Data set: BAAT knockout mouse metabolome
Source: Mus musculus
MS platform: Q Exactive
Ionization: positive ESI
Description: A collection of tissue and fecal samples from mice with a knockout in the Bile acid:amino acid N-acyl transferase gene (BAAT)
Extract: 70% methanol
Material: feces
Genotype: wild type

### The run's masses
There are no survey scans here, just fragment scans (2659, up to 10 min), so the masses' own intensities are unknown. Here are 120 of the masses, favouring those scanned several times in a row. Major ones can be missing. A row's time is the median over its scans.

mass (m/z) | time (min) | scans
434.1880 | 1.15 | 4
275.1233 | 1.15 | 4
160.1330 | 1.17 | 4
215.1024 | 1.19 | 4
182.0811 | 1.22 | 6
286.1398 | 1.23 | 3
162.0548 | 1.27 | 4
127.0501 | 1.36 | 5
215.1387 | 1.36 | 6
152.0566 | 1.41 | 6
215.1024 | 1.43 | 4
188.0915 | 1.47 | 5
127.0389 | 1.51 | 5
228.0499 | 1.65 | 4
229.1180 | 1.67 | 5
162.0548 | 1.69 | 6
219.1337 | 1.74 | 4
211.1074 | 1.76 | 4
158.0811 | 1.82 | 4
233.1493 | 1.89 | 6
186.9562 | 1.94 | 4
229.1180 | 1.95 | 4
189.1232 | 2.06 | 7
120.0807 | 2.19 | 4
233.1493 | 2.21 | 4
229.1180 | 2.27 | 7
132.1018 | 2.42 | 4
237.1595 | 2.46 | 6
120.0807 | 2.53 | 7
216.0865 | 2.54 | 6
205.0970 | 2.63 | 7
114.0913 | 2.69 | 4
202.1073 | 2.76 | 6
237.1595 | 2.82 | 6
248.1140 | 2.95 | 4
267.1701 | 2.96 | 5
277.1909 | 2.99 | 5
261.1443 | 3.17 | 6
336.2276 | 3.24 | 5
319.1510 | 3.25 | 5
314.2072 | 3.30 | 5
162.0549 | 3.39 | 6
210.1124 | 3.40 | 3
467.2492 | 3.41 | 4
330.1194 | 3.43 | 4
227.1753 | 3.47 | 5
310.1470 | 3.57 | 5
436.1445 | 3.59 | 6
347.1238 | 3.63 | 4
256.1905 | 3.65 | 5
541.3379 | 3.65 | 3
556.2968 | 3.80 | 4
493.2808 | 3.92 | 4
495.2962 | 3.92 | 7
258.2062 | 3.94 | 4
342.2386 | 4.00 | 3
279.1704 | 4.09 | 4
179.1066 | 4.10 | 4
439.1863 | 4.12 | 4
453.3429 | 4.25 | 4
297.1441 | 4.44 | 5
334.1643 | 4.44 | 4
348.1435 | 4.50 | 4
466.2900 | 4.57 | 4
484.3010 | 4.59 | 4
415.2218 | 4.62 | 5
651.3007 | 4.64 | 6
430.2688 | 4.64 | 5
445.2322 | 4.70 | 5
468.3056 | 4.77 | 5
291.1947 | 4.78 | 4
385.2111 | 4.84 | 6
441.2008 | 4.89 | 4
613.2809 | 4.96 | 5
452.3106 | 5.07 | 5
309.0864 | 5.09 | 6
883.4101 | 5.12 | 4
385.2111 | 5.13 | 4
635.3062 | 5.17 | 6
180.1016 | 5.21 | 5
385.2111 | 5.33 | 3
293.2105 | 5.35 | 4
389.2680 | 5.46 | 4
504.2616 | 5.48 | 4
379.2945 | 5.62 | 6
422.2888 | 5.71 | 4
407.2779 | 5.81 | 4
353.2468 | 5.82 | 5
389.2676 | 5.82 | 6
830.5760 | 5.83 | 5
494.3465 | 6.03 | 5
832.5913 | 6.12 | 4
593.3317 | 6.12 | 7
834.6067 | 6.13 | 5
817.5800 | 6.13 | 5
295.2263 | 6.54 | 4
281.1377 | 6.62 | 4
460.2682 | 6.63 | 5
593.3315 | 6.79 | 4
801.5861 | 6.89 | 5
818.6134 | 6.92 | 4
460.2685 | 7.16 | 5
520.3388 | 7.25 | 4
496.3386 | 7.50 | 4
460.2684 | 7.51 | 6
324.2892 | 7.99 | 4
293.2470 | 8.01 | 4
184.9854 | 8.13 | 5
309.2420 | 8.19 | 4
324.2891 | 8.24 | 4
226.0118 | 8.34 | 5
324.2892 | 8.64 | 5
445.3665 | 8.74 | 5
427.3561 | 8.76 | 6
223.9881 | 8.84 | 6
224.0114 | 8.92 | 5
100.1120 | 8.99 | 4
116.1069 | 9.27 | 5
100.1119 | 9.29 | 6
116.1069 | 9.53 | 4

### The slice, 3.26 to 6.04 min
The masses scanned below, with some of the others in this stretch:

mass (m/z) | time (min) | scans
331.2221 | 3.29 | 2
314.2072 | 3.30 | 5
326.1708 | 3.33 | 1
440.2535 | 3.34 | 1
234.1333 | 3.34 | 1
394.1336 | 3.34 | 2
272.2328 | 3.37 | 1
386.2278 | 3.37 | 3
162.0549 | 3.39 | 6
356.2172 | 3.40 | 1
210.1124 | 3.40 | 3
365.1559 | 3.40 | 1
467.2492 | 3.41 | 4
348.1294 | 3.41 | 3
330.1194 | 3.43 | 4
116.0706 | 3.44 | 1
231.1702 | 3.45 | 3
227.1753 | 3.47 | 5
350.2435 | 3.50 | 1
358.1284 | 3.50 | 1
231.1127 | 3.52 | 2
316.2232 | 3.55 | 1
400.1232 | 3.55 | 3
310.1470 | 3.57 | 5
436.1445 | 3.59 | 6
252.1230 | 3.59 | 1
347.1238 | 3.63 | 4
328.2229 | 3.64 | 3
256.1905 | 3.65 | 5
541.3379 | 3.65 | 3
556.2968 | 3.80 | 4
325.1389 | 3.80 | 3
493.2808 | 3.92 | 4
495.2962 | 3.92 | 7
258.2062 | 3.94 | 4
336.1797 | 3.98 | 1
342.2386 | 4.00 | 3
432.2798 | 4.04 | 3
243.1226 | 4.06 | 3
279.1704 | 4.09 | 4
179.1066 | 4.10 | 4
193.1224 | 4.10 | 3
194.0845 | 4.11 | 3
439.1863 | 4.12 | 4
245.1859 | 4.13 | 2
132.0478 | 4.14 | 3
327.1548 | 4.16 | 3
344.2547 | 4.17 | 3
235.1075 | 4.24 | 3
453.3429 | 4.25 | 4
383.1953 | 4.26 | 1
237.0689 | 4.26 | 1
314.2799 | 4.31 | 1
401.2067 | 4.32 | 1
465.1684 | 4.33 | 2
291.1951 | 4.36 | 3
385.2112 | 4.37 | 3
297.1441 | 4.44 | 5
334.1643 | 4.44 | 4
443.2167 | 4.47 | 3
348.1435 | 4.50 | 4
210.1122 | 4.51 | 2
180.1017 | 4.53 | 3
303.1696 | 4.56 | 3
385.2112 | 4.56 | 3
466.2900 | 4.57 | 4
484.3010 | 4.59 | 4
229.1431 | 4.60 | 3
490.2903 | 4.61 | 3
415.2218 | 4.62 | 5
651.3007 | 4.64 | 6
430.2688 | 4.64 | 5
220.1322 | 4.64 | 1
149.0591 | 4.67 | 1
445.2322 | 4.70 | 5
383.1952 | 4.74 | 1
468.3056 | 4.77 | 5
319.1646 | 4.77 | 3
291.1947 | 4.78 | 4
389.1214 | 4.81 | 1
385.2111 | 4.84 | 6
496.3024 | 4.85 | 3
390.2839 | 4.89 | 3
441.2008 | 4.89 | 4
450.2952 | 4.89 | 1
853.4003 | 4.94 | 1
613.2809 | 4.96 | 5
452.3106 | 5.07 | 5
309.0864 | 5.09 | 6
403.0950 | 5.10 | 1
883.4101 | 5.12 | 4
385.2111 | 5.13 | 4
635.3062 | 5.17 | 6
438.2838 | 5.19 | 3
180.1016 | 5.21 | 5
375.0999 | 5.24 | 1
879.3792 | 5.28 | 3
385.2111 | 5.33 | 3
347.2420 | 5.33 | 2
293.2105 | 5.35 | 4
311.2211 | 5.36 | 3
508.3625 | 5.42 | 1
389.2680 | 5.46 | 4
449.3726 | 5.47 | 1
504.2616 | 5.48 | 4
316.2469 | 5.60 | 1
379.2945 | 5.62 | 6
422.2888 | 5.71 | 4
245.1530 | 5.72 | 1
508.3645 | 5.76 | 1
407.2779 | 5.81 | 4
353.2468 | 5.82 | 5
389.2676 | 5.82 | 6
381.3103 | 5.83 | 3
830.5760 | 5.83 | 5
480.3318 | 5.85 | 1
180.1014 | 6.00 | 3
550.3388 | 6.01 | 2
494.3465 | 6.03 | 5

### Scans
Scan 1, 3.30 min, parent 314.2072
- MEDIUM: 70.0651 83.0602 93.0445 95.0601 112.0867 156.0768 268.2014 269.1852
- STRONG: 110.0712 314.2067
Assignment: Level 3: related to the [M+H]+ ion of a known compound, CCCCCCCCC(=O)NC(Cc1c[nH]cn1)C(=O)O, with +H2O (+18.0106 Da). That gives C15H28N3O4+. Suggests water added: a hydrated form, or a less dehydrated ion of the same compound. The scaffold is a hypothesis.
Peak formulas, by exact mass:
- m/z 314.2067 C15H28N3O4+ precursor
- m/z 269.1852 C14H25N2O3+ (loss of CH3NO)
- m/z 268.2014 C14H26N3O2+ (loss of CH2O2)
- m/z 156.0768 C6H10N3O2+
- m/z 112.0867 C5H10N3+
- m/z 110.0712 C5H8N3+
- m/z 95.0601 C5H7N2+
- m/z 93.0445 C5H5N2+
- m/z 83.0602 C4H7N2+
- m/z 70.0651 C4H8N+

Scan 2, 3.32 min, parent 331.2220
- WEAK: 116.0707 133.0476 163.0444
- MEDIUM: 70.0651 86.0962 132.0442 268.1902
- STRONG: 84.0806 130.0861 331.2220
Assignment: Likely formula C16H30N2O5 ([M+H]+, ion C16H31N2O5+). Class: Carboxylic acids and derivatives.
Possible structures for C16H30N2O5 [M+H]+ (probability):
- NC(CCCCNC(=O)CCCCCCCCC(=O)O)C(=O)O (in silico), p=12%
- NCCCCC(NC(=O)CCCCCCCCC(=O)O)C(=O)O (in silico), p=7%
- not listed, p=81%
Peak formulas, by exact mass:
- m/z 331.2220 C16H31N2O5+ precursor
- m/z 268.1902 C15H26NO3+ (loss of CH5NO2)
- m/z 132.0442 C8H6NO+
- m/z 130.0861 C6H12NO2+
- m/z 86.0962 C5H12N+
- m/z 84.0806 C5H10N+
- m/z 70.0651 C4H8N+

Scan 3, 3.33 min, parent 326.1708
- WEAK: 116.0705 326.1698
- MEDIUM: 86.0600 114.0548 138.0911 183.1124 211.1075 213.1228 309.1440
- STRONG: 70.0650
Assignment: Likely formula C15H23N3O5 ([M+H]+, ion C15H24N3O5+).
Peak formulas, by exact mass:
- m/z 326.1698 C15H24N3O5+ precursor
- m/z 309.1440 C15H21N2O5+ (loss of NH3)
- m/z 213.1228 C10H17N2O3+
- m/z 211.1075 C10H15N2O3+
- m/z 183.1124 C9H15N2O2+
- m/z 138.0911 C8H12NO+
- m/z 116.0705 C5H10NO2+
- m/z 114.0548 C5H8NO2+
- m/z 86.0600 C4H8NO+
- m/z 70.0650 C4H8N+

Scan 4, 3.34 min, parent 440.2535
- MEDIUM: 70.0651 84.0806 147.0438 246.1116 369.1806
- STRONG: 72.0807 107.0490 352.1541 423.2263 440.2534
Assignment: Formula only (level 4): ion C25H34N3O4+; adduct uncertain.
Peak formulas, by exact mass:
- m/z 440.2534 C25H34N3O4+ precursor
- m/z 423.2263 C25H31N2O4+ (loss of NH3)
- m/z 369.1806 C21H25N2O4+ (loss of C4H9N)
- m/z 352.1541 C21H22NO4+ (loss of C4H12N2)
- m/z 246.1116 C14H16NO3+
- m/z 147.0438 C9H7O2+
- m/z 107.0490 C7H7O+
- m/z 84.0806 C5H10N+
- m/z 72.0807 C4H10N+
- m/z 70.0651 C4H8N+

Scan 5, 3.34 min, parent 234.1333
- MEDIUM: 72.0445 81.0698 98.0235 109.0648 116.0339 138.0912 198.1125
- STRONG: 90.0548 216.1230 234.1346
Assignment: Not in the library, but it fragments like pantothenic acid (CC(C)(CO)C(O)C(=O)NCCC(=O)O) offset by +14.0157 = +CH2. Formula C10H19NO5, [M+H]+. Suggests one more CH2 (methylated form or homolog). The link is tentative.
Peak formulas, by exact mass:
- m/z 234.1346 C10H20NO5+ precursor
- m/z 216.1230 C10H18NO4+ (loss of H2O)
- m/z 198.1125 C10H16NO3+ (loss of 2 H2O)
- m/z 138.0912 C8H12NO+
- m/z 116.0339 C4H6NO3+
- m/z 109.0648 C7H9O+
- m/z 98.0235 C4H4NO2+
- m/z 90.0548 C3H8NO2+
- m/z 81.0698 C6H9+
- m/z 72.0445 C3H6NO+

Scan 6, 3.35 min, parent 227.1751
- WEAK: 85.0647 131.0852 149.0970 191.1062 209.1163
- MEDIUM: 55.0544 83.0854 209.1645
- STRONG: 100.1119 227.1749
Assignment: Composition C12H23N2O2+; not identified further.
Peak formulas, by exact mass:
- m/z 227.1749 C12H23N2O2+ precursor
- m/z 209.1645 C12H21N2O+ (loss of H2O)
- m/z 100.1119 C6H14N+
- m/z 83.0854 C6H11+
- m/z 55.0544 C4H7+

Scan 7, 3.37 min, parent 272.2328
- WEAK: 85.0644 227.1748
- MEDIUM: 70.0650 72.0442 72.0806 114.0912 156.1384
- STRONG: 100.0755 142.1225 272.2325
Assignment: Likely formula C14H29N3O2 ([M+H]+, ion C14H30N3O2+).
Possible structures for C14H29N3O2 [M+H]+ (probability):
- CCCCC(=O)NCCCCNCCCNC(C)=O (in silico), p=16%
- CCCCC(=O)NCCCNCCCCNC(C)=O (in silico), p=5%
- not listed, p=79%
Peak formulas, by exact mass:
- m/z 272.2325 C14H30N3O2+ precursor
- m/z 227.1748 C12H23N2O2+ (loss of C2H7N)
- m/z 156.1384 C9H18NO+
- m/z 142.1225 C8H16NO+
- m/z 114.0912 C6H12NO+
- m/z 100.0755 C5H10NO+
- m/z 85.0644 C5H9O+
- m/z 72.0806 C4H10N+
- m/z 72.0442 C3H6NO+
- m/z 70.0650 C4H8N+

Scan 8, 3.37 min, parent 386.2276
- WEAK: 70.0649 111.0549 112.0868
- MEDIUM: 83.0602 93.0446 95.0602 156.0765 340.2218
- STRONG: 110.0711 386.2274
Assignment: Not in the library, but it fragments like a known compound (CCCCCC(C)NC(Cc1cnc[nH]1)C(=O)O) offset by +132.0423 = +C5H8O4. Likely C18H31N3O6, observed as [M+H]+. The scaffold is a hypothesis.
Peak formulas, by exact mass:
- m/z 386.2274 C18H32N3O6+ precursor
- m/z 340.2218 C17H30N3O4+ (loss of CH2O2)
- m/z 156.0765 C6H10N3O2+
- m/z 112.0868 C5H10N3+
- m/z 110.0711 C5H8N3+
- m/z 95.0602 C5H7N2+
- m/z 93.0446 C5H5N2+
- m/z 83.0602 C4H7N2+

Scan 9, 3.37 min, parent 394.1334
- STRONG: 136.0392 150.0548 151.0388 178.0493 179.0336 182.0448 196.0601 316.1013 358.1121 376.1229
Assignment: Composition C15H24NO11+; not identified further.
Peak formulas, by exact mass:
- m/z 376.1229 C15H22NO10+ (loss of H2O)
- m/z 358.1121 C15H20NO9+ (loss of 2 H2O)
- m/z 316.1013 C13H18NO8+ (loss of C2H6O3)
- m/z 196.0601 C9H10NO4+
- m/z 182.0448 C8H8NO4+
- m/z 179.0336 C9H7O4+
- m/z 178.0493 C9H8NO3+
- m/z 151.0388 C8H7O3+
- m/z 150.0548 C8H8NO2+
- m/z 136.0392 C7H6NO2+

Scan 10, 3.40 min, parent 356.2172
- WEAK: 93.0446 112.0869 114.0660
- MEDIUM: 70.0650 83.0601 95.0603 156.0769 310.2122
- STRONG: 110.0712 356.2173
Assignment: Likely formula C17H29N3O5 ([M+H]+, ion C17H30N3O5+). Class: Carboxylic acids and derivatives.
Peak formulas, by exact mass:
- m/z 356.2173 C17H30N3O5+ precursor
- m/z 310.2122 C16H28N3O3+ (loss of CH2O2)
- m/z 156.0769 C6H10N3O2+
- m/z 112.0869 C5H10N3+
- m/z 110.0712 C5H8N3+
- m/z 95.0603 C5H7N2+
- m/z 93.0446 C5H5N2+
- m/z 83.0601 C4H7N2+
- m/z 70.0650 C4H8N+

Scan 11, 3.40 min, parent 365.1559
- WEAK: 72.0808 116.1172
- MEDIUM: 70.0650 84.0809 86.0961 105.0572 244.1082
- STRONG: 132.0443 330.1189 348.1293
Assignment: Composition C15H21N6O5+; not identified further.
Peak formulas, by exact mass:
- m/z 348.1293 C15H18N5O5+ (loss of NH3)
- m/z 330.1189 C15H16N5O4+ (loss of H2O + NH3)
- m/z 244.1082 C13H14N3O2+
- m/z 132.0443 C8H6NO+
- m/z 86.0961 C5H12N+
- m/z 84.0809 C5H10N+
- m/z 70.0650 C4H8N+

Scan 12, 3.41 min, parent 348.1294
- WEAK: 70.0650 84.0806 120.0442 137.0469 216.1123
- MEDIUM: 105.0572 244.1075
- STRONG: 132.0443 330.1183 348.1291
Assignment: Composition C15H18N5O5+; not identified further. Another ion of the same compound would help confirm this.
Peak formulas, by exact mass:
- m/z 348.1291 C15H18N5O5+ precursor
- m/z 330.1183 C15H16N5O4+ (loss of H2O)
- m/z 244.1075 C13H14N3O2+
- m/z 216.1123 C12H14N3O+
- m/z 132.0443 C8H6NO+
- m/z 105.0572 C7H7N+•
- m/z 70.0650 C4H8N+

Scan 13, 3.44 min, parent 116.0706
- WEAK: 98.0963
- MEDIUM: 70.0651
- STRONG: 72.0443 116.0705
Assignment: Composition C5H10NO2+; not identified further.
Peak formulas, by exact mass:
- m/z 116.0705 C5H10NO2+ precursor
- m/z 72.0443 C3H6NO+ (loss of C2H4O)
- m/z 70.0651 C4H8N+ (loss of CH2O2)

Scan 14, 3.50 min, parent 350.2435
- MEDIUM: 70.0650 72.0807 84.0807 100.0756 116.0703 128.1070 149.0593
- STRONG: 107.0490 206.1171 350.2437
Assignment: Likely formula C19H31N3O3 ([M+H]+, ion C19H32N3O3+).
Possible structures for C19H31N3O3 [M+H]+ (probability):
- CCC(=O)NCCCCNCCCNC(=O)CCc1ccc(O)cc1 (in silico), p=17%
- not listed, p=83%
Peak formulas, by exact mass:
- m/z 350.2437 C19H32N3O3+ precursor
- m/z 206.1171 C12H16NO2+
- m/z 149.0593 C9H9O2+
- m/z 128.1070 C7H14NO+
- m/z 116.0703 C5H10NO2+
- m/z 107.0490 C7H7O+
- m/z 100.0756 C5H10NO+
- m/z 84.0807 C5H10N+
- m/z 72.0807 C4H10N+
- m/z 70.0650 C4H8N+

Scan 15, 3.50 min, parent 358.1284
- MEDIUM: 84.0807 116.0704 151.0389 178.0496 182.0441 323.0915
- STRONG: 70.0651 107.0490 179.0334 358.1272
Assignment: Level 4: C19H20NO6+.
Peak formulas, by exact mass:
- m/z 358.1272 C19H20NO6+ precursor
- m/z 323.0915 C19H15O5+ (loss of H2O + NH3)
- m/z 182.0441 C8H8NO4+
- m/z 179.0334 C9H7O4+
- m/z 178.0496 C9H8NO3+
- m/z 151.0389 C8H7O3+
- m/z 116.0704 C5H10NO2+
- m/z 107.0490 C7H7O+
- m/z 84.0807 C5H10N+
- m/z 70.0651 C4H8N+

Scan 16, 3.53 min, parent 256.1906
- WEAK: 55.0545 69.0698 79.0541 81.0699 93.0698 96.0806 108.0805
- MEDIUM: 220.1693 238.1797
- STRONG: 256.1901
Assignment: Composition C14H26NO3+; not identified further.
Peak formulas, by exact mass:
- m/z 256.1901 C14H26NO3+ precursor
- m/z 238.1797 C14H24NO2+ (loss of H2O)
- m/z 220.1693 C14H22NO+ (loss of 2 H2O)
- m/z 108.0805 C7H10N+
- m/z 96.0806 C6H10N+
- m/z 93.0698 C7H9+
- m/z 81.0699 C6H9+
- m/z 79.0541 C6H7+
- m/z 69.0698 C5H9+
- m/z 55.0545 C4H7+

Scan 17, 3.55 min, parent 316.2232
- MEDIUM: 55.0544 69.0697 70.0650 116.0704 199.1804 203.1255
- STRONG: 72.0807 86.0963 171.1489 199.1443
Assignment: Likely formula C15H29N3O4 ([M+H]+, ion C15H30N3O4+).
Peak formulas, by exact mass:
- m/z 199.1804 C11H23N2O+
- m/z 199.1443 C10H19N2O2+
- m/z 171.1489 C9H19N2O+
- m/z 116.0704 C5H10NO2+
- m/z 86.0963 C5H12N+
- m/z 72.0807 C4H10N+
- m/z 70.0650 C4H8N+
- m/z 69.0697 C5H9+
- m/z 55.0544 C4H7+

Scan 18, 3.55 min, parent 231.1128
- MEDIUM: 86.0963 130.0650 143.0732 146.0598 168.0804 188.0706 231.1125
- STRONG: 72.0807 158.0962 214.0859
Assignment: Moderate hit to Tetrahydroharman-3-carboxylic acid, O=C(O)C1Cc2c([nH]c3ccccc23)C(C)N1; C13H14N2O2 as [M+H]+. The formula is firmer than the structure. Compound class: Alkaloids and derivatives / Harmala alkaloids.
Peak formulas, by exact mass:
- m/z 231.1125 C13H15N2O2+ precursor
- m/z 214.0859 C13H12NO2+ (loss of NH3)
- m/z 188.0706 C11H10NO2+ (loss of C2H5N)
- m/z 168.0804 C12H10N+ (loss of CH5NO2)
- m/z 158.0962 C11H12N+ (loss of C2H3NO2)
- m/z 146.0598 C9H8NO+ (loss of C4H7NO)
- m/z 143.0732 C10H9N+•
- m/z 130.0650 C9H8N+

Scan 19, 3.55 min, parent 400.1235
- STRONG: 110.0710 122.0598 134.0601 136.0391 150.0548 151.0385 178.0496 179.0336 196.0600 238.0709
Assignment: Composition C17H22NO10+; not identified further.
Peak formulas, by exact mass:
- m/z 238.0709 C11H12NO5+
- m/z 196.0600 C9H10NO4+
- m/z 179.0336 C9H7O4+
- m/z 178.0496 C9H8NO3+
- m/z 151.0385 C8H7O3+
- m/z 150.0548 C8H8NO2+
- m/z 136.0391 C7H6NO2+
- m/z 134.0601 C8H8NO+
- m/z 122.0598 C7H8NO+

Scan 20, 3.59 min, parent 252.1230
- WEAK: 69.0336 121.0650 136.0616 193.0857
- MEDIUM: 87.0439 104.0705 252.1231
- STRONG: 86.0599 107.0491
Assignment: Likely formula C13H17NO4 ([M+H]+, ion C13H18NO4+). Class: Carboxylic acids and derivatives.
Possible structures for C13H17NO4 [M+H]+ (probability):
- O=C(O)CCCNC(=O)CCc1ccc(O)cc1 (in silico), p=21%
- not listed, p=79%
Peak formulas, by exact mass:
- m/z 252.1231 C13H18NO4+ precursor
- m/z 107.0491 C7H7O+
- m/z 104.0705 C4H10NO2+
- m/z 87.0439 C4H7O2+
- m/z 86.0599 C4H8NO+

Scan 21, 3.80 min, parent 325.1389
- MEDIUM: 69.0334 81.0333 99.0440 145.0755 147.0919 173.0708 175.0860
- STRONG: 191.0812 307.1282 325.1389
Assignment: Composition C15H21N2O6+; not identified further. Class: Diazanaphthalenes.
Peak formulas, by exact mass:
- m/z 325.1389 C15H21N2O6+ precursor
- m/z 307.1282 C15H19N2O5+ (loss of H2O)
- m/z 191.0812 C10H11N2O2+
- m/z 175.0860 C10H11N2O+
- m/z 173.0708 C10H9N2O+
- m/z 147.0919 C9H11N2+
- m/z 145.0755 C9H9N2+
- m/z 99.0440 C5H7O2+
- m/z 81.0333 C5H5O+
- m/z 69.0334 C4H5O+

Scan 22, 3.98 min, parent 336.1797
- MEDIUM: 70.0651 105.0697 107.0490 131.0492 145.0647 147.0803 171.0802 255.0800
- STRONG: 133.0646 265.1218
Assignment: Likely formula C18H22O5 ([M+NH4]+, ion C18H26NO5+).
Peak formulas, by exact mass:
- m/z 265.1218 C18H17O2+
- m/z 171.0802 C12H11O+
- m/z 147.0803 C10H11O+
- m/z 145.0647 C10H9O+
- m/z 133.0646 C9H9O+
- m/z 131.0492 C9H7O+
- m/z 107.0490 C7H7O+
- m/z 105.0697 C8H9+

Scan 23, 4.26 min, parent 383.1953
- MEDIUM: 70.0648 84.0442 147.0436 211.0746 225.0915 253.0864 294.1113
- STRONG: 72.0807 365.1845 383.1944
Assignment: Composition C22H27N2O4+; not identified further.
Possible structures for C22H26N2O4 [M+H]+ (probability):
- O=C1CCC2(C=CC(=O)NCCCCNC(=O)C=Cc3ccc(O)c2c3)CC1 (in silico), p=10%
- O=C1CCc2ccc(cc2)Oc2cc(ccc2O)CCC(=O)NCCCCN1 (in silico), p=5%
- not listed, p=85%
Peak formulas, by exact mass:
- m/z 383.1944 C22H27N2O4+ precursor
- m/z 365.1845 C22H25N2O3+ (loss of H2O)
- m/z 294.1113 C18H16NO3+ (loss of C4H11NO)
- m/z 253.0864 C16H13O3+
- m/z 225.0915 C15H13O2+
- m/z 211.0746 C14H11O2+
- m/z 147.0436 C9H7O2+
- m/z 84.0442 C4H6NO+
- m/z 72.0807 C4H10N+
- m/z 70.0648 C4H8N+

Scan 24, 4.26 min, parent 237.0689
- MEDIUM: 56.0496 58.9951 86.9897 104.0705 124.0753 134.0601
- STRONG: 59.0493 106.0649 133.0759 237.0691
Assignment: Composition C11H13N2O2S+; not identified further.
Peak formulas, by exact mass:
- m/z 237.0691 C11H13N2O2S+ precursor
- m/z 134.0601 C8H8NO+
- m/z 133.0759 C8H9N2+
- m/z 124.0753 C7H10NO+
- m/z 106.0649 C7H8N+
- m/z 86.9897 C3H3OS+
- m/z 59.0493 C3H7O+
- m/z 58.9951 C2H3S+
- m/z 56.0496 C3H6N+

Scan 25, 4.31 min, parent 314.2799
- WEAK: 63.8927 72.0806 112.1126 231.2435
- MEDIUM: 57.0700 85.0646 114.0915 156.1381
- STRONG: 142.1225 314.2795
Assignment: Likely formula C17H35N3O2 ([M+H]+, ion C17H36N3O2+).
Peak formulas, by exact mass:
- m/z 314.2795 C17H36N3O2+ precursor
- m/z 156.1381 C9H18NO+
- m/z 142.1225 C8H16NO+
- m/z 114.0915 C6H12NO+
- m/z 85.0646 C5H9O+
- m/z 57.0700 C4H9+

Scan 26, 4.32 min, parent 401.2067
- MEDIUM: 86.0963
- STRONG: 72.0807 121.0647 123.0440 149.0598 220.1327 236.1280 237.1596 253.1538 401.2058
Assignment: Likely formula C22H28N2O5 ([M+H]+, ion C22H29N2O5+). Class: Phenols.
Possible structures for C22H28N2O5 [M+H]+ (probability):
- O=C(CCc1ccc(O)cc1)NCCCCNC(=O)CCc1ccc(O)c(O)c1 (in silico), p=21%
- not listed, p=79%
Peak formulas, by exact mass:
- m/z 401.2058 C22H29N2O5+ precursor
- m/z 253.1538 C13H21N2O3+
- m/z 237.1596 C13H21N2O2+
- m/z 236.1280 C13H18NO3+
- m/z 220.1327 C13H18NO2+
- m/z 149.0598 C9H9O2+
- m/z 123.0440 C7H7O2+
- m/z 121.0647 C8H9O+
- m/z 86.0963 C5H12N+
- m/z 72.0807 C4H10N+

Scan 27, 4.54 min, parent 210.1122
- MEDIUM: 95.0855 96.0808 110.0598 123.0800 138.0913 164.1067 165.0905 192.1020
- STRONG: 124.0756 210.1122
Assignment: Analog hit: pantothenic acid | CC(C)(CO)C(O)C(=O)NCCC(=O)O | [M+H-2H2O]+ | delta +26.0157 | +C2H2. That gives C11H16NO3+. The scaffold is a hypothesis.
Peak formulas, by exact mass:
- m/z 210.1122 C11H16NO3+ precursor
- m/z 192.1020 C11H14NO2+ (loss of H2O)
- m/z 138.0913 C8H12NO+ (loss of C3H4O2)
- m/z 124.0756 C7H10NO+ (loss of C4H6O2)
- m/z 96.0808 C6H10N+
- m/z 95.0855 C7H11+

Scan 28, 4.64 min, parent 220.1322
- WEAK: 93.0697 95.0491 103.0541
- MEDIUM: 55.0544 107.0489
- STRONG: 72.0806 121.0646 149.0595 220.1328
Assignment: Composition C13H18NO2+; not identified further.
Peak formulas, by exact mass:
- m/z 220.1328 C13H18NO2+ precursor
- m/z 149.0595 C9H9O2+ (loss of C4H9N)
- m/z 121.0646 C8H9O+ (loss of C5H9NO)
- m/z 107.0489 C7H7O+
- m/z 93.0697 C7H9+
- m/z 72.0806 C4H10N+
- m/z 55.0544 C4H7+

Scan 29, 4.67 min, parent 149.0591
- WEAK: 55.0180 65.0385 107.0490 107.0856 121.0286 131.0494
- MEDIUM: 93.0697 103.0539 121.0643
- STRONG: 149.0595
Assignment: Composition C9H9O2+; not identified further. Possibly formed in the source.
Peak formulas, by exact mass:
- m/z 149.0595 C9H9O2+ precursor
- m/z 131.0494 C9H7O+ (loss of H2O)
- m/z 121.0643 C8H9O+ (loss of CO)
- m/z 121.0286 C7H5O2+ (loss of C2H4)
- m/z 107.0490 C7H7O+ (loss of C2H2O)
- m/z 103.0539 C8H7+ (loss of CH2O2)
- m/z 93.0697 C7H9+ (loss of C2O2)
- m/z 65.0385 C5H5+ (loss of C4H4O2)
- m/z 55.0180 C3H3O+ (loss of C6H6O)

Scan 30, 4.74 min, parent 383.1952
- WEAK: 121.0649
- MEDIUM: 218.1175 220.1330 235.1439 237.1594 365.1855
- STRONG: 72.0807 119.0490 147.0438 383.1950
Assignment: Likely formula C22H26N2O4 ([M+H]+, ion C22H27N2O4+). Class: Cinnamic acids and derivatives.
Possible structures for C22H26N2O4 [M+H]+ (probability):
- O=C(C=Cc1ccc(O)cc1)NCCCCNC(=O)CCc1ccc(O)cc1 (in silico), p=16%
- not listed, p=84%
Peak formulas, by exact mass:
- m/z 383.1950 C22H27N2O4+ precursor
- m/z 365.1855 C22H25N2O3+ (loss of H2O)
- m/z 237.1594 C13H21N2O2+
- m/z 235.1439 C13H19N2O2+
- m/z 220.1330 C13H18NO2+
- m/z 218.1175 C13H16NO2+
- m/z 147.0438 C9H7O2+
- m/z 121.0649 C8H9O+
- m/z 119.0490 C8H7O+
- m/z 72.0807 C4H10N+

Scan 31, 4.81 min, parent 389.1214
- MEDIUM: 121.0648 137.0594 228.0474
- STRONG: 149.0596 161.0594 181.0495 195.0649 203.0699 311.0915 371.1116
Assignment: Likely formula C20H20O8 ([M+H]+, ion C20H21O8+).
Peak formulas, by exact mass:
- m/z 371.1116 C20H19O7+ (loss of H2O)
- m/z 311.0915 C18H15O5+ (loss of C2H6O3)
- m/z 203.0699 C12H11O3+
- m/z 195.0649 C10H11O4+
- m/z 181.0495 C9H9O4+
- m/z 161.0594 C10H9O2+
- m/z 149.0596 C9H9O2+
- m/z 137.0594 C8H9O2+
- m/z 121.0648 C8H9O+

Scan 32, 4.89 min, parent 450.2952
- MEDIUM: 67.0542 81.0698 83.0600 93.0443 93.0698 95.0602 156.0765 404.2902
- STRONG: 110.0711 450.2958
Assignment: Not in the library, but it fragments like FA 18:3 amide of histidine offset by +34.0055 = +H2O2. So [M+H]+ of C24H39N3O5. Treat the relationship as a lead only.
Peak formulas, by exact mass:
- m/z 450.2958 C24H40N3O5+ precursor
- m/z 404.2902 C23H38N3O3+ (loss of CH2O2)
- m/z 156.0765 C6H10N3O2+
- m/z 110.0711 C5H8N3+
- m/z 95.0602 C5H7N2+
- m/z 93.0698 C7H9+
- m/z 93.0443 C5H5N2+
- m/z 83.0600 C4H7N2+
- m/z 81.0698 C6H9+
- m/z 67.0542 C5H7+

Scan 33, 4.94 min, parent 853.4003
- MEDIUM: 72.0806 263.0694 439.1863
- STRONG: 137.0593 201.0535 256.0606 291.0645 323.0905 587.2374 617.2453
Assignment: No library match. No confident formula. Fragments with one fitting formula: 72.0806 C4H10N+.

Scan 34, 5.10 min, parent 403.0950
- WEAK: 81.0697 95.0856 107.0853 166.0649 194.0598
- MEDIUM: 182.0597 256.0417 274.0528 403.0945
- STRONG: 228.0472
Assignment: Ion formula probably C19H19N2O6S+.
Peak formulas, by exact mass:
- m/z 403.0945 C19H19N2O6S+ precursor
- m/z 274.0528 C14H12NO3S+
- m/z 256.0417 C14H10NO2S+
- m/z 228.0472 C13H10NOS+
- m/z 194.0598 C13H8NO+
- m/z 182.0597 C12H8NO+

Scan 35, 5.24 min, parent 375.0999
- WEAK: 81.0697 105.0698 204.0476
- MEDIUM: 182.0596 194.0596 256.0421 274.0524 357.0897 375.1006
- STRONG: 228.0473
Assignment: Likely formula C18H18N2O5S ([M+H]+, ion C18H19N2O5S+). Class: Carboxylic acids and derivatives.
Peak formulas, by exact mass:
- m/z 375.1006 C18H19N2O5S+ precursor
- m/z 357.0897 C18H17N2O4S+ (loss of H2O)
- m/z 274.0524 C14H12NO3S+
- m/z 256.0421 C14H10NO2S+
- m/z 228.0473 C13H10NOS+
- m/z 194.0596 C13H8NO+
- m/z 182.0596 C12H8NO+

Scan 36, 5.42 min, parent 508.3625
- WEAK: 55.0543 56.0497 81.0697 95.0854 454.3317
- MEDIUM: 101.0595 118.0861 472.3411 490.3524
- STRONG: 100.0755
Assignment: Likely formula C29H49NO6 ([M+H]+, ion C29H50NO6+). Class: Steroids and steroid derivatives.
Peak formulas, by exact mass:
- m/z 490.3524 C29H48NO5+ (loss of H2O)
- m/z 472.3411 C29H46NO4+ (loss of 2 H2O)
- m/z 454.3317 C29H44NO3+ (loss of 3 H2O)
- m/z 118.0861 C5H12NO2+
- m/z 101.0595 C5H9O2+
- m/z 100.0755 C5H10NO+
- m/z 56.0497 C3H6N+

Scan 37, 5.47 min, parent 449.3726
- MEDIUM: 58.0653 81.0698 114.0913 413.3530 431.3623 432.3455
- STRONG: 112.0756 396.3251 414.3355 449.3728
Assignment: Likely formula C27H48N2O3 ([M+H]+, ion C27H49N2O3+). Class: Steroids and steroid derivatives.
Possible structures for C27H48N2O3 [M+H]+ (probability):
- CC(CCC(=O)NCCCN)C1CCC2C3CCC4CC(O)CCC4(C)C3CC(O)C12C (in silico), p=8%
- CC(CCC(=O)NCCCN)C1CCC2C3C(O)CC4CCCCC4(C)C3CC(O)C12C (in silico), p=6%
- not listed, p=86%
Peak formulas, by exact mass:
- m/z 449.3728 C27H49N2O3+ precursor
- m/z 432.3455 C27H46NO3+ (loss of NH3)
- m/z 431.3623 C27H47N2O2+ (loss of H2O)
- m/z 414.3355 C27H44NO2+ (loss of H2O + NH3)
- m/z 413.3530 C27H45N2O+ (loss of 2 H2O)
- m/z 396.3251 C27H42NO+ (loss of 2 H2O + NH3)
- m/z 114.0913 C6H12NO+
- m/z 112.0756 C6H10NO+
- m/z 81.0698 C6H9+
- m/z 58.0653 C3H8N+

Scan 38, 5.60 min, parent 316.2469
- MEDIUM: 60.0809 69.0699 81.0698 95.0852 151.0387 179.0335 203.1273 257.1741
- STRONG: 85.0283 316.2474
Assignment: Level 3: CAR 10:0 | C17H33NO4 | [M+H]+.
Peak formulas, by exact mass:
- m/z 316.2474 C17H34NO4+ precursor
- m/z 257.1741 C14H25O4+ (loss of C3H9N)
- m/z 203.1273 C10H19O4+
- m/z 95.0852 C7H11+
- m/z 85.0283 C4H5O2+
- m/z 81.0698 C6H9+
- m/z 69.0699 C5H9+
- m/z 60.0809 C3H10N+

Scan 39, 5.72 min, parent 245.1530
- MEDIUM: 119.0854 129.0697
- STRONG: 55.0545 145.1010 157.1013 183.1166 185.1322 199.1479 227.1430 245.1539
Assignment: Composition C16H21O2+; not identified further.
Peak formulas, by exact mass:
- m/z 245.1539 C16H21O2+ precursor
- m/z 227.1430 C16H19O+ (loss of H2O)
- m/z 199.1479 C15H19+ (loss of CH2O2)
- m/z 185.1322 C14H17+ (loss of C2H4O2)
- m/z 183.1166 C14H15+ (loss of C2H6O2)
- m/z 157.1013 C12H13+ (loss of C4H8O2)
- m/z 145.1010 C11H13+
- m/z 129.0697 C10H9+
- m/z 119.0854 C9H11+
- m/z 55.0545 C4H7+

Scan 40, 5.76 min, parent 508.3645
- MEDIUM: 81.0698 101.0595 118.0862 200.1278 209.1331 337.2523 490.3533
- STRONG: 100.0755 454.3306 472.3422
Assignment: Ion formula probably C29H50NO6+.
Possible structures for C29H49NO6 [M+H]+ (probability):
- Val-gMCA, CC(C)C(NC(=O)CCC(C)C1CCC2C3C(O)C(O)C4CC(O)CCC4(C)C3CCC12C)C(=O)O (in silico), p=8%
- Val-CA, CC(C)C(NC(=O)CCC(C)C1CCC2C3C(O)CC4CC(O)CCC4(C)C3CC(O)C12C)C(=O)O, p=7%
- not listed, p=85%
Peak formulas, by exact mass:
- m/z 490.3533 C29H48NO5+ (loss of H2O)
- m/z 472.3422 C29H46NO4+ (loss of 2 H2O)
- m/z 454.3306 C29H44NO3+ (loss of 3 H2O)
- m/z 209.1331 C16H17+
- m/z 200.1278 C10H18NO3+
- m/z 118.0862 C5H12NO2+
- m/z 101.0595 C5H9O2+
- m/z 100.0755 C5H10NO+
- m/z 81.0698 C6H9+

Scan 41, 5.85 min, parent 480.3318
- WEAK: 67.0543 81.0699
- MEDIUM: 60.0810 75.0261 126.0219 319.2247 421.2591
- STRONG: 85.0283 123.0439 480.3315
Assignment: Lipid: CAR 20:4;O2 (C27H45NO6, [M+H]+).
Peak formulas, by exact mass:
- m/z 480.3315 C27H46NO6+ precursor
- m/z 421.2591 C24H37O6+ (loss of C3H9N)
- m/z 123.0439 C7H7O2+
- m/z 85.0283 C4H5O2+
- m/z 81.0699 C6H9+
- m/z 67.0543 C5H7+
- m/z 60.0810 C3H10N+

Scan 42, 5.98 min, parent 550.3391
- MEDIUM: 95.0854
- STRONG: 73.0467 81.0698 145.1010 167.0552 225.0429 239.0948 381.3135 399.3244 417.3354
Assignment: Composition C27H52NO8S+; not identified further. Class: Steroids and steroid derivatives.
Peak formulas, by exact mass:
- m/z 239.0948 C9H19O5S+
- m/z 225.0429 C7H13O6S+
- m/z 167.0552 C5H11O6+
- m/z 145.1010 C11H13+
- m/z 95.0854 C7H11+
- m/z 81.0698 C6H9+

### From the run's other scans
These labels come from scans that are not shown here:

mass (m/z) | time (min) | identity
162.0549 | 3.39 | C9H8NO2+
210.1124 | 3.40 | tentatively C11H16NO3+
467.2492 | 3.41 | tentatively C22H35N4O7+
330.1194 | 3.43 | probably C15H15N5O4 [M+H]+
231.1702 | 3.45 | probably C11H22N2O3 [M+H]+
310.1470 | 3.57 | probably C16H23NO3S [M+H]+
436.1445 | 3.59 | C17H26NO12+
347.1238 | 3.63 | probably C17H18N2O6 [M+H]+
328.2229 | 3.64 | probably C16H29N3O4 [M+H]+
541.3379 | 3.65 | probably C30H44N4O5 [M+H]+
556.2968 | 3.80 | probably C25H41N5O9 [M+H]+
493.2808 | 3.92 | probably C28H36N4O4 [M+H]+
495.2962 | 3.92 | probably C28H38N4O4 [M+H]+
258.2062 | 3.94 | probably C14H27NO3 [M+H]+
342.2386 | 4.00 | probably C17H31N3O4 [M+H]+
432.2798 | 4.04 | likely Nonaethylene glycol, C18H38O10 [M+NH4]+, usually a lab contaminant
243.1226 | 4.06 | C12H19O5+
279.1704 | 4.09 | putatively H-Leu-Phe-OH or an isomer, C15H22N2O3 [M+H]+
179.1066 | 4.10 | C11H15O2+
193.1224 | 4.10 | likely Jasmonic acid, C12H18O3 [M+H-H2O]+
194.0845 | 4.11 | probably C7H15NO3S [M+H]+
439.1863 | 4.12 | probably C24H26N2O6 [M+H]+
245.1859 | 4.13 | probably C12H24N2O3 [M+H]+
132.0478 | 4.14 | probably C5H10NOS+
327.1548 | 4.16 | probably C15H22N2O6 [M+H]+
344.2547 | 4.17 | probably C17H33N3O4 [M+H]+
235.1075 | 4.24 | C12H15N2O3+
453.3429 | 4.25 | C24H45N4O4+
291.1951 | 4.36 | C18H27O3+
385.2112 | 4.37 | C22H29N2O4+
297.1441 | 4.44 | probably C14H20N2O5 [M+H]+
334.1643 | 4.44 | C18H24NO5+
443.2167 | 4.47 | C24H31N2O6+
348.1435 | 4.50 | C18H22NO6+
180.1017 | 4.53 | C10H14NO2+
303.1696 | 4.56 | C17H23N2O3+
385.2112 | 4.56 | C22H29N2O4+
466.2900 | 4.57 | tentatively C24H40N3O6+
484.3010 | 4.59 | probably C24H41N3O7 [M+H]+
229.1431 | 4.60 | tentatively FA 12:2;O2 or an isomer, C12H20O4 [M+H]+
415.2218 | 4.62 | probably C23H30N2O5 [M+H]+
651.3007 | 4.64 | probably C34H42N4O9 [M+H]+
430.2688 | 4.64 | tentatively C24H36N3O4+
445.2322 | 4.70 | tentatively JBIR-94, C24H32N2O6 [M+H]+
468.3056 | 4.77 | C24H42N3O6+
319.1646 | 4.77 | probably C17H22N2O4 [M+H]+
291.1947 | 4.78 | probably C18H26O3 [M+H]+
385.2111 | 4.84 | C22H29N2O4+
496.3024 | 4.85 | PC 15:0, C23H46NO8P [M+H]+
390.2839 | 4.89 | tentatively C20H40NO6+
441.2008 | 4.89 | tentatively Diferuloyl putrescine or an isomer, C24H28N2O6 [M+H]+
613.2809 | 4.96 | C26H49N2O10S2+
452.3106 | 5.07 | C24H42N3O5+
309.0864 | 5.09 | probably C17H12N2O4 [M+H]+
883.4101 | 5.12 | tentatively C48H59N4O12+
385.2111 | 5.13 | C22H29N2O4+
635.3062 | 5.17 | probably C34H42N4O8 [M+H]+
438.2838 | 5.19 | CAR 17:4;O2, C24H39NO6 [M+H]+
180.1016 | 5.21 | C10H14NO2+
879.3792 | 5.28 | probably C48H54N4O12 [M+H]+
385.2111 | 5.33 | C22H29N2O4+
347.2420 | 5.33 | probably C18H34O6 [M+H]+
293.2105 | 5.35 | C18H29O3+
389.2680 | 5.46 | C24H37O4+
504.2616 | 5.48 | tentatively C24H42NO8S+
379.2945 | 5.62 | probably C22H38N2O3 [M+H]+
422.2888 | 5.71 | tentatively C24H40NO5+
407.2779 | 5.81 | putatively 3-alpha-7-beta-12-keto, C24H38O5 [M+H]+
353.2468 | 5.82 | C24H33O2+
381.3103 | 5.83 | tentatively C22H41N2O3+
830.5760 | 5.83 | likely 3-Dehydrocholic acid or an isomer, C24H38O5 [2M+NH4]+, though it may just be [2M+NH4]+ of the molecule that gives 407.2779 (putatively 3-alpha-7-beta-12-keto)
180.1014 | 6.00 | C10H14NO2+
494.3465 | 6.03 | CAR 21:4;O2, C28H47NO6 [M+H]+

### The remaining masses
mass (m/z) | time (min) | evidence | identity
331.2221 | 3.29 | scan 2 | probably C16H30N2O5 [M+H]+
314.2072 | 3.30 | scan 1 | C15H28N3O4+
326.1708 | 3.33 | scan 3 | probably C15H23N3O5 [M+H]+
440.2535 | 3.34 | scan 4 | C25H34N3O4+
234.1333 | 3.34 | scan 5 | probably C10H19NO5 [M+H]+
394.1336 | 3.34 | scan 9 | C15H24NO11+
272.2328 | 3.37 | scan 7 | probably C14H29N3O2 [M+H]+
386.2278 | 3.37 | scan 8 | probably C18H31N3O6 [M+H]+
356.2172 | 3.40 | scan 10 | probably C17H29N3O5 [M+H]+
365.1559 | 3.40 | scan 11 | C15H21N6O5+
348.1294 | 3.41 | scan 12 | probably C15H18N5O5+
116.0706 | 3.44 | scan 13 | C5H10NO2+
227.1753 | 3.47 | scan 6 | C12H23N2O2+
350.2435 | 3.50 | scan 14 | probably C19H31N3O3 [M+H]+
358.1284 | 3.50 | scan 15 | C19H20NO6+
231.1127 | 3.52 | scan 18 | tentatively Tetrahydroharman-3-carboxylic acid or an isomer, C13H14N2O2 [M+H]+
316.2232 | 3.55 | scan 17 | probably C15H29N3O4 [M+H]+
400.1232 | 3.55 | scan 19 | C17H22NO10+
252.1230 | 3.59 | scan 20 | probably C13H17NO4 [M+H]+
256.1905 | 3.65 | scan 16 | C14H26NO3+
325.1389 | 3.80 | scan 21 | C15H21N2O6+
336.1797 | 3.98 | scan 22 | probably C18H22O5 [M+NH4]+
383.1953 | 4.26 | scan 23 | C22H27N2O4+
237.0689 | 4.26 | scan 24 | C11H13N2O2S+
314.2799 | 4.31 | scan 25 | probably C17H35N3O2 [M+H]+
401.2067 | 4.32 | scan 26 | probably C22H28N2O5 [M+H]+
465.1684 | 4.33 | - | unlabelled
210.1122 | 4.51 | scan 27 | C11H16NO3+
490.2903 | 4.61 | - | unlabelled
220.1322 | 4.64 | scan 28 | C13H18NO2+
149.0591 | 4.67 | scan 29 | C9H9O2+
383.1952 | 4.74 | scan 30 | probably C22H26N2O4 [M+H]+
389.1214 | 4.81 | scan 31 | probably C20H20O8 [M+H]+
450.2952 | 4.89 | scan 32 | probably C24H39N3O5 [M+H]+
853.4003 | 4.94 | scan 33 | unlabelled
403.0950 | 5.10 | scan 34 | tentatively C19H19N2O6S+
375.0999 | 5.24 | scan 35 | probably C18H18N2O5S [M+H]+
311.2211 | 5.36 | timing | probably [M+H-2H2O]+ of the molecule that gives 347.2420 (C18H34O6)
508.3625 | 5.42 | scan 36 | probably C29H49NO6 [M+H]+
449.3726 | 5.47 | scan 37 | probably C27H48N2O3 [M+H]+
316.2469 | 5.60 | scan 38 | CAR 10:0, C17H33NO4 [M+H]+
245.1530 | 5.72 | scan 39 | C16H21O2+
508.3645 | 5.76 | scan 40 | tentatively C29H50NO6+
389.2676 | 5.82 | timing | probably [M+H-H2O]+ of the molecule that gives 407.2779 (putatively 3-alpha-7-beta-12-keto)
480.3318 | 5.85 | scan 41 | CAR 20:4;O2, C27H45NO6 [M+H]+
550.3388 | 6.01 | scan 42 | C27H52NO8S+

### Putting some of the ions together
- At 5.33 min, 2 masses probably come from one molecule, C18H34O6: 347.2420 [M+H]+ and 311.2211 [M+H-2H2O]+.
- At 5.81 min, 2 masses probably come from one molecule, putatively 3-alpha-7-beta-12-keto (C24H38O5): 407.2779 [M+H]+ and 389.2676 [M+H-H2O]+.